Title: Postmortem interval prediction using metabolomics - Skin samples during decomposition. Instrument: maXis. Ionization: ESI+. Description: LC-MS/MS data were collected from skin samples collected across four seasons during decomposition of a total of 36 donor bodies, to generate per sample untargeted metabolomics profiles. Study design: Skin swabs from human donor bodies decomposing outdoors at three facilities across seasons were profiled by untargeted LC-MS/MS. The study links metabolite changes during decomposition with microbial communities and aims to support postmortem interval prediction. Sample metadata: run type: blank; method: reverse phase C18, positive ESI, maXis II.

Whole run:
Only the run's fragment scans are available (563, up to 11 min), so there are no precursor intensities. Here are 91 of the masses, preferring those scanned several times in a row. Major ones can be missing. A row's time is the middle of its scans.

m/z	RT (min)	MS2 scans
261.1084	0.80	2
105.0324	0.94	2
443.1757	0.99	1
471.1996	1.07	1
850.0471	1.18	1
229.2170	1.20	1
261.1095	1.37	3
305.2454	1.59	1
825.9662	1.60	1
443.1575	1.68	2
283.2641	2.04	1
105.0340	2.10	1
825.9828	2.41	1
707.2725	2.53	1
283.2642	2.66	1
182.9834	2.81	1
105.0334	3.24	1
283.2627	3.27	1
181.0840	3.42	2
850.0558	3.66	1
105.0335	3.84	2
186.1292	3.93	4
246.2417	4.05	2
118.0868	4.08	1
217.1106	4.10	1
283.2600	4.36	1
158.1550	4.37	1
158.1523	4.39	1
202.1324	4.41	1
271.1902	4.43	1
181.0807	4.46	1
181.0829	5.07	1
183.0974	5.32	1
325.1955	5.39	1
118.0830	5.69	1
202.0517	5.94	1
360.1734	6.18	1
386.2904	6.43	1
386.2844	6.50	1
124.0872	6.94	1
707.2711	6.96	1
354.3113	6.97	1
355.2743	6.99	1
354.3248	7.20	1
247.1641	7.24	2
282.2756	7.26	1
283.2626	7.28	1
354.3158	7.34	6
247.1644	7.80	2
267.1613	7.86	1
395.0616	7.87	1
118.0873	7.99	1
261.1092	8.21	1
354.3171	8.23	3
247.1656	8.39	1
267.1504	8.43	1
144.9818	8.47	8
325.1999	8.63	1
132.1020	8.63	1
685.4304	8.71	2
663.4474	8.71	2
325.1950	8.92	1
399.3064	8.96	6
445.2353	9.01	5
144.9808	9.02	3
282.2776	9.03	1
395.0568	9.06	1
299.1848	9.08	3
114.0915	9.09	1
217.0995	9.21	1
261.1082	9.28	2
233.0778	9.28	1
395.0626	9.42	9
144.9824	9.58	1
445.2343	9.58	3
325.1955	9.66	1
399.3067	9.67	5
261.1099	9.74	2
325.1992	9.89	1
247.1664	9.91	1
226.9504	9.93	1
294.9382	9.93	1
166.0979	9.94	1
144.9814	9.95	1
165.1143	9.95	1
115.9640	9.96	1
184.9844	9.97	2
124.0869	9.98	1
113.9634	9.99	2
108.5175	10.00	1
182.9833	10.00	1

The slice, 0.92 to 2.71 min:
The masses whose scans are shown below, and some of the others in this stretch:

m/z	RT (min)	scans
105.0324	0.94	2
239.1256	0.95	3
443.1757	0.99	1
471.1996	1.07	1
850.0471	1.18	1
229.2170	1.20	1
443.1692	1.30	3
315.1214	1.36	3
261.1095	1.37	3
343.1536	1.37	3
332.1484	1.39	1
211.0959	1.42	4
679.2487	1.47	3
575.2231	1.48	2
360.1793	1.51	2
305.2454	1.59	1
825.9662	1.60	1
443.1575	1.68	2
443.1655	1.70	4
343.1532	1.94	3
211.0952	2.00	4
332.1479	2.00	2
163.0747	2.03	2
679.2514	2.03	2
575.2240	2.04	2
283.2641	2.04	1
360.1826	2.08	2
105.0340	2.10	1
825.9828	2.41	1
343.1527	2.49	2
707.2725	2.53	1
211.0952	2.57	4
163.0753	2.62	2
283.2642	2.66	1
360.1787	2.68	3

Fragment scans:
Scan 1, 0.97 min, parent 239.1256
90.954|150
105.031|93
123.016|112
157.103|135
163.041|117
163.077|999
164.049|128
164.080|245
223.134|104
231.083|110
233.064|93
Likely formula C13H18O4 ([M+H]+, ion C13H19O4+). This scan alone may not settle the call.
Assigned peaks:
  163.077 C10H11O2+
  157.103 C12H13+
Structure candidates for C13H18O4 [M+H]+, most likely first:
  17% 1-(2-hydroxypropoxy)propan-2-yl benzoate, CC(O)COCC(C)OC(=O)c1ccccc1
  8% 1-(1-hydroxypropan-2-yloxy)propan-2-yl benzoate, CC(CO)OCC(C)OC(=O)c1ccccc1
  8% 2-(2-hydroxypropoxy)propyl benzoate, CC(O)COC(C)COC(=O)c1ccccc1
  5% 3-(3-hydroxypropoxy)propyl benzoate, O=C(OCCCOCCCO)c1ccccc1
  4% 2-(1-hydroxypropan-2-yloxy)propyl benzoate, CC(CO)OC(C)COC(=O)c1ccccc1
  58% something else

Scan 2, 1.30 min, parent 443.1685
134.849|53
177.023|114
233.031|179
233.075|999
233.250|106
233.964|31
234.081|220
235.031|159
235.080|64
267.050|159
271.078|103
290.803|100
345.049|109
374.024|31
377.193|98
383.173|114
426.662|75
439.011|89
Ion formula C22H28NaO8+; adduct and structure open. This scan alone may not settle the call. Much of the strong signal is not assigned to this ion.

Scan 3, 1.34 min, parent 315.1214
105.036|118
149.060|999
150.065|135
[M+H]+ of C18H18O5, probably Diethylene glycol dibenzoate, O=C(OCCOCCOC(=O)c1ccccc1)c1ccccc1. This scan alone may not settle the call.
Assigned peaks:
  149.060 C9H9O2+
Structure candidates for C18H18O5 [M+H]+, most likely first:
  87% Diethylene glycol dibenzoate, O=C(OCCOCCOC(=O)c1ccccc1)c1ccccc1
  13% something else

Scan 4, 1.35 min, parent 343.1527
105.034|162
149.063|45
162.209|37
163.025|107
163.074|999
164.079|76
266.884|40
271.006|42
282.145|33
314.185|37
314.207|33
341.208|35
[M+H]+ of C20H22O5; best candidate, uncertain: Di(propylene glycol) dibenzoate, CC(COCC(C)OC(=O)c1ccccc1)OC(=O)c1ccccc1. This scan alone may not settle the call.
Assigned peaks:
  163.074 C10H11O2+
  105.034 C7H5O+
Structure candidates for C20H22O5 [M+H]+, most likely first:
  53% Di(propylene glycol) dibenzoate, CC(COCC(C)OC(=O)c1ccccc1)OC(=O)c1ccccc1
  16% 2-(2-benzoyloxypropoxy)propyl benzoate, CC(COC(=O)c1ccccc1)OCC(C)OC(=O)c1ccccc1
  5% 3-(3-benzoyloxypropoxy)propyl benzoate, O=C(OCCCOCCCOC(=O)c1ccccc1)c1ccccc1
  5% 2-(1-benzoyloxypropan-2-yloxy)propyl benzoate, CC(COC(=O)c1ccccc1)OC(C)COC(=O)c1ccccc1
  21% something else

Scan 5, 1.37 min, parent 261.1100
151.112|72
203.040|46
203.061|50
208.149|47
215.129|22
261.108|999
Best ion formula, uncertain: C13H18NaO4+. This ion alone may not settle the call.

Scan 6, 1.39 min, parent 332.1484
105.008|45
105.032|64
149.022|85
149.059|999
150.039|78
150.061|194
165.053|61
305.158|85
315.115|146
Likely formula C18H18O5 ([M+NH4]+, ion C18H22NO5+).
Assigned peaks:
  165.053 C9H9O3+
  150.039 C4H8NO5+
  149.059 C9H9O2+
  149.022 C8H5O3+
Structure candidates for C18H18O5 [M+NH4]+, most likely first:
  39% Diethylene glycol dibenzoate, O=C(OCCOCCOC(=O)c1ccccc1)c1ccccc1
  61% something else

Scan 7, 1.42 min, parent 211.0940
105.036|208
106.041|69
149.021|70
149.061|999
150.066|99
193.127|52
[M+H]+ of C11H14O4, probably 2-(2-Hydroxyethoxy)ethyl benzoate, O=C(OCCOCCO)c1ccccc1.
Assigned peaks:
  149.061 C9H9O2+
Structure candidates for C11H14O4 [M+H]+, most likely first:
  75% 2-(2-Hydroxyethoxy)ethyl benzoate, O=C(OCCOCCO)c1ccccc1
  25% something else

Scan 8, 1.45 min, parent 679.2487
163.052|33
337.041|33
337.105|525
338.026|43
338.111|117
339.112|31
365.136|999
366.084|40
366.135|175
Best ion formula, uncertain: C35H35N8O5S+. This scan alone may not settle the call.
Structure candidates for C35H34N8O5S [M+H]+, most likely first:
  18% [C-]#[N+]C(=Cc1cc2c(s1)-c1ccc(N(C)CCOC(=O)NCc3ccc(COc4nc(N)nc5nc[nH]c45)cc3)cc1C2(C)C)C(=O)OC
  8% COC(=O)C(C#N)=Cc1cc2c(s1)-c1ccc(N(C)CCOC(=O)NCc3ccc(COc4nc(N)nc5nc[nH]c45)cc3)cc1C2(C)C
  74% something else

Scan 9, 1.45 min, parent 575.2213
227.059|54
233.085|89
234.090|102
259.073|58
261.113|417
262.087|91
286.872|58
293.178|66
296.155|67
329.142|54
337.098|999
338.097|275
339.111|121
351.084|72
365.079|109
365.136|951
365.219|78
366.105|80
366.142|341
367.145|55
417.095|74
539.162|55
Likely formula C31H36O9 ([M+Na]+, ion C31H36NaO9+). This scan alone may not settle the call.
Assigned peaks:
  417.095 C22H18NaO7+
  339.111 C16H19O8+
  329.142 C19H21O5+
  293.178 C17H25O4+
  261.113 C15H17O4+

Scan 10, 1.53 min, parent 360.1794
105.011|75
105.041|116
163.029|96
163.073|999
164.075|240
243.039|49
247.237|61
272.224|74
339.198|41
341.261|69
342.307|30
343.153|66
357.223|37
Ion formula C20H26NO5+; adduct and structure open. This scan alone may not settle the call. Much of the strong signal is not assigned to this ion.

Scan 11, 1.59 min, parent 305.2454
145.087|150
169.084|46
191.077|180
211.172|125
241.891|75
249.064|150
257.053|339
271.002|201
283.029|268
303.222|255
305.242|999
Best ion formula, uncertain: C18H34NaO2+. This ion alone may not settle the call. Much of the strong signal is not assigned to this ion.

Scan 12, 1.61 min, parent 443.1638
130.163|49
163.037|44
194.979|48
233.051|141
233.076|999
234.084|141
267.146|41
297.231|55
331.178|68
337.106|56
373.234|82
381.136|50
Best ion formula, uncertain: C22H28NaO8+.
Assigned peaks:
  267.146 C11H23O7+
  233.076 C11H14NaO4+
  163.037 C7H8NaO3+

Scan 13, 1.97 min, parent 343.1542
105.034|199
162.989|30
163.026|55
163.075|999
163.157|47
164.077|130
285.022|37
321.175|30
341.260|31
[M+H]+ of C20H22O5; best candidate, uncertain: Di(propylene glycol) dibenzoate, CC(COCC(C)OC(=O)c1ccccc1)OC(=O)c1ccccc1. This scan alone may not settle the call.
Assigned peaks:
  163.075 C10H11O2+
  105.034 C7H5O+
Structure candidates for C20H22O5 [M+H]+, most likely first:
  54% Di(propylene glycol) dibenzoate, CC(COCC(C)OC(=O)c1ccccc1)OC(=O)c1ccccc1
  18% 2-(2-benzoyloxypropoxy)propyl benzoate, CC(COC(=O)c1ccccc1)OCC(C)OC(=O)c1ccccc1
  6% 3-(3-benzoyloxypropoxy)propyl benzoate, O=C(OCCCOCCCOC(=O)c1ccccc1)c1ccccc1
  6% 2-(1-benzoyloxypropan-2-yloxy)propyl benzoate, CC(COC(=O)c1ccccc1)OC(C)COC(=O)c1ccccc1
  16% something else

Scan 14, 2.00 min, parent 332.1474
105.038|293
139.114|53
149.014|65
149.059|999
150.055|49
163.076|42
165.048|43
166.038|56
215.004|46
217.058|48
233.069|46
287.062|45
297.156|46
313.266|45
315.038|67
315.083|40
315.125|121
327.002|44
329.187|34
Best ion formula, uncertain: C18H22NO5+. This scan alone may not settle the call.
Assigned peaks:
  315.125 C18H19O5+
  163.076 C10H11O2+
  150.055 C8H8NO2+
  149.059 C9H9O2+

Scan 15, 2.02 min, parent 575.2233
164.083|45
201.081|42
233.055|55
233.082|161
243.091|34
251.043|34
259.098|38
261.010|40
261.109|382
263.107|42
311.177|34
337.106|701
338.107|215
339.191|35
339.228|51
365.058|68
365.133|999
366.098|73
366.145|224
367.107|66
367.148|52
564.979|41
Likely formula C31H36O9 ([M+Na]+, ion C31H36NaO9+).
Assigned peaks:
  367.107 C17H19O9+
  365.133 C20H22NaO5+
  233.082 C13H13O4+
  233.055 C14H10NaO2+

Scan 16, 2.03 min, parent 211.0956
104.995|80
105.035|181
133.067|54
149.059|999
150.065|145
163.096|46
[M+H]+ of C11H14O4, probably 2-(2-Hydroxyethoxy)ethyl benzoate, O=C(OCCOCCO)c1ccccc1.
Assigned peaks:
  149.059 C9H9O2+
  105.035 C7H5O+ benzoyl
Structure candidates for C11H14O4 [M+H]+, most likely first:
  74% 2-(2-Hydroxyethoxy)ethyl benzoate, O=C(OCCOCCO)c1ccccc1
  26% something else

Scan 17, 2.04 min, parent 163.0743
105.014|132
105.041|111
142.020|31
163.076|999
Best ion formula, uncertain: C10H11O2+. This scan alone may not settle the call.

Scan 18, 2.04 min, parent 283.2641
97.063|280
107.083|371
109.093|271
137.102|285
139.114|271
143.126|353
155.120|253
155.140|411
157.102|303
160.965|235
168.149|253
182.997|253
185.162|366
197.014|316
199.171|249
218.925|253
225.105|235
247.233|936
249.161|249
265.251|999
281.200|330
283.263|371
Best ion formula, uncertain: C18H35O2+. Much of the strong signal is not assigned to this ion.

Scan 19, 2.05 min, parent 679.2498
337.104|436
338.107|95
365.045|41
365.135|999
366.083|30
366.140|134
Best ion formula, uncertain: C35H35N8O5S+. This scan alone may not settle the call.
Structure candidates for C35H34N8O5S [M+H]+, most likely first:
  21% [C-]#[N+]C(=Cc1cc2c(s1)-c1ccc(N(C)CCOC(=O)NCc3ccc(COc4nc(N)nc5nc[nH]c45)cc3)cc1C2(C)C)C(=O)OC
  6% COC(=O)C(C#N)=Cc1cc2c(s1)-c1ccc(N(C)CCOC(=O)NCc3ccc(COc4nc(N)nc5nc[nH]c45)cc3)cc1C2(C)C
  73% something else

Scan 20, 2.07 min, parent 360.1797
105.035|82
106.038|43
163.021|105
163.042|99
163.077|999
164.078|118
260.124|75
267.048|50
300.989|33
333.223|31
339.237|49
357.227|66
[M+NH4]+ of C20H22O5; a weak lead is Di(propylene glycol) dibenzoate, CC(COCC(C)OC(=O)c1ccccc1)OC(=O)c1ccccc1 or something close to it. This scan alone may not settle the call.
Assigned peaks:
  163.077 C10H11O2+
  105.035 C7H5O+
Structure candidates for C20H22O5 [M+NH4]+, most likely first:
  26% Di(propylene glycol) dibenzoate, CC(COCC(C)OC(=O)c1ccccc1)OC(=O)c1ccccc1
  9% 2-(2-benzoyloxypropoxy)propyl benzoate, CC(COC(=O)c1ccccc1)OCC(C)OC(=O)c1ccccc1
  8% 2-(1-benzoyloxypropan-2-yloxy)propyl benzoate, CC(COC(=O)c1ccccc1)OC(C)COC(=O)c1ccccc1
  6% 3-(3-benzoyloxypropoxy)propyl benzoate, O=C(OCCCOCCCOC(=O)c1ccccc1)c1ccccc1
  51% something else

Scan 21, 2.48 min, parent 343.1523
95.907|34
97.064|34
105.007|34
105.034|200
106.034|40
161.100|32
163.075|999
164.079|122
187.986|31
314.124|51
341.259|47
[M+H]+ of C20H22O5; a weak lead is Di(propylene glycol) dibenzoate, CC(COCC(C)OC(=O)c1ccccc1)OC(=O)c1ccccc1 or something close to it. This scan alone may not settle the call.
Assigned peaks:
  163.075 C10H11O2+
  105.034 C7H5O+
Structure candidates for C20H22O5 [M+H]+, most likely first:
  40% Di(propylene glycol) dibenzoate, CC(COCC(C)OC(=O)c1ccccc1)OC(=O)c1ccccc1
  8% 2-(2-benzoyloxypropoxy)propyl benzoate, CC(COC(=O)c1ccccc1)OCC(C)OC(=O)c1ccccc1
  6% 3-(3-benzoyloxypropoxy)propyl benzoate, O=C(OCCCOCCCOC(=O)c1ccccc1)c1ccccc1
  46% something else

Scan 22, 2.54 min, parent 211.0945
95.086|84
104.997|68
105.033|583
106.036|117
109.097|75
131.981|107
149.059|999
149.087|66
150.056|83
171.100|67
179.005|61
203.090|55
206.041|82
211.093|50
[M+H]+ of C11H14O4, probably 2-(2-Hydroxyethoxy)ethyl benzoate, O=C(OCCOCCO)c1ccccc1.
Assigned peaks:
  149.059 C9H9O2+
  105.033 C7H5O+ benzoyl
  95.086 C7H11+
Structure candidates for C11H14O4 [M+H]+, most likely first:
  79% 2-(2-Hydroxyethoxy)ethyl benzoate, O=C(OCCOCCO)c1ccccc1
  21% something else

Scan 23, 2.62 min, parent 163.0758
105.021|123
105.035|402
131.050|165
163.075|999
Ion formula C10H11O2+; adduct and structure open. This scan alone may not settle the call.
Assigned peaks:
  163.075 C10H11O2+ (precursor)
  131.050 C9H7O+
  105.035 C7H5O+
Structure candidates for C10H10O2 [M+H]+, most likely first:
  11% 3-methoxy-1-phenylprop-2-en-1-one, COC=CC(=O)c1ccccc1
  4% Benzoylacetone, CC(=O)CC(=O)c1ccccc1
  85% something else

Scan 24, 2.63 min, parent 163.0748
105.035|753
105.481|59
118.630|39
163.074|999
Ion formula C10H11O2+; adduct and structure open. This scan alone may not settle the call.
Assigned peaks:
  163.074 C10H11O2+ (precursor)
  105.035 C7H5O+
Structure candidates for C10H10O2 [M+H]+, most likely first:
  26% Benzoylacetone, CC(=O)CC(=O)c1ccccc1
  13% Allyl benzoate, C=CCOC(=O)c1ccccc1
  3% cyclopropyl benzoate, O=C(OC1CC1)c1ccccc1
  58% something else

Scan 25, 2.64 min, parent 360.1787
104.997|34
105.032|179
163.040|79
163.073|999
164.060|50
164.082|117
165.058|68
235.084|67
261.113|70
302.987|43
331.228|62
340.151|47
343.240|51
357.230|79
Ion formula C20H26NO5+; adduct and structure open. This scan alone may not settle the call. Much of the strong signal is not assigned to this ion.

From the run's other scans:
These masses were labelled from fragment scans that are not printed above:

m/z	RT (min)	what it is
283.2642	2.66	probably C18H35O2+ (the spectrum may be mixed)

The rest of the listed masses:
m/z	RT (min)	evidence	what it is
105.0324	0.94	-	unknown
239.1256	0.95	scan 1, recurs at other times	probably C13H18O4 [M+H]+ (perhaps background, or a peak's tail)
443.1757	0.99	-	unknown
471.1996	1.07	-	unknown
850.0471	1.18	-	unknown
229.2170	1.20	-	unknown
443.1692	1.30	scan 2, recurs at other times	probably C22H28NaO8+ (the spectrum may be mixed) (perhaps background, or a peak's tail)
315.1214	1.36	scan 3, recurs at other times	likely Diethylene glycol dibenzoate, C18H18O5 [M+H]+, usually a lab contaminant (perhaps background, or a peak's tail)
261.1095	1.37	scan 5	tentatively C13H18NaO4+
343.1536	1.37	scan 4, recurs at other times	tentatively Di(propylene glycol) dibenzoate, C20H22O5 [M+H]+, usually a lab contaminant (perhaps background, or a peak's tail)
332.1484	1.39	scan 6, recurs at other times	probably C18H18O5 [M+NH4]+ (perhaps background, or a peak's tail)
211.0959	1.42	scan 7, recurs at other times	likely 2-(2-Hydroxyethoxy)ethyl benzoate, C11H14O4 [M+H]+, usually a lab contaminant (perhaps background, or a peak's tail)
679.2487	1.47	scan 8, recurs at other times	tentatively C35H35N8O5S+ (perhaps background, or a peak's tail)
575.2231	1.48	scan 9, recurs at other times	probably C31H36O9 [M+Na]+ (perhaps background, or a peak's tail)
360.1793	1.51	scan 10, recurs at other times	probably C20H26NO5+ (the spectrum may be mixed) (perhaps background, or a peak's tail)
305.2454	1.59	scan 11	tentatively C18H34NaO2+ (the spectrum may be mixed)
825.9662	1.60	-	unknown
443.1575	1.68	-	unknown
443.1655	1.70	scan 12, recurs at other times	tentatively C22H28NaO8+ (perhaps background, or a peak's tail)
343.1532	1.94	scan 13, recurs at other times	tentatively Di(propylene glycol) dibenzoate, C20H22O5 [M+H]+, usually a lab contaminant (perhaps background, or a peak's tail)
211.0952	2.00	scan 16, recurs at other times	likely 2-(2-Hydroxyethoxy)ethyl benzoate, C11H14O4 [M+H]+, usually a lab contaminant (perhaps background, or a peak's tail)
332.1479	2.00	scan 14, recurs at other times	tentatively C18H22NO5+ (perhaps background, or a peak's tail)
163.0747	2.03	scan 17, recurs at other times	tentatively C10H11O2+ (perhaps background, or a peak's tail)
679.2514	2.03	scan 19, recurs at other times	tentatively C35H35N8O5S+ (perhaps background, or a peak's tail)
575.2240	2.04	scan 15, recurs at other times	probably C31H36O9 [M+Na]+ (perhaps background, or a peak's tail)
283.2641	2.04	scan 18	tentatively C18H35O2+ (the spectrum may be mixed)
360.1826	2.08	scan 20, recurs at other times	tentatively Di(propylene glycol) dibenzoate or an isomer, C20H22O5 [M+NH4]+, usually a lab contaminant (perhaps background, or a peak's tail)
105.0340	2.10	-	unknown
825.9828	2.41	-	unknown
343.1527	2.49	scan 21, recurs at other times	tentatively Di(propylene glycol) dibenzoate or an isomer, C20H22O5 [M+H]+, usually a lab contaminant (perhaps background, or a peak's tail)
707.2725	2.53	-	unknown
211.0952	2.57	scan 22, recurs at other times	likely 2-(2-Hydroxyethoxy)ethyl benzoate, C11H14O4 [M+H]+, usually a lab contaminant (perhaps background, or a peak's tail)
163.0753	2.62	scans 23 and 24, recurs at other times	probably C10H11O2+ (perhaps background, or a peak's tail)
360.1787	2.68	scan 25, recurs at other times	probably C20H26NO5+ (the spectrum may be mixed) (perhaps background, or a peak's tail)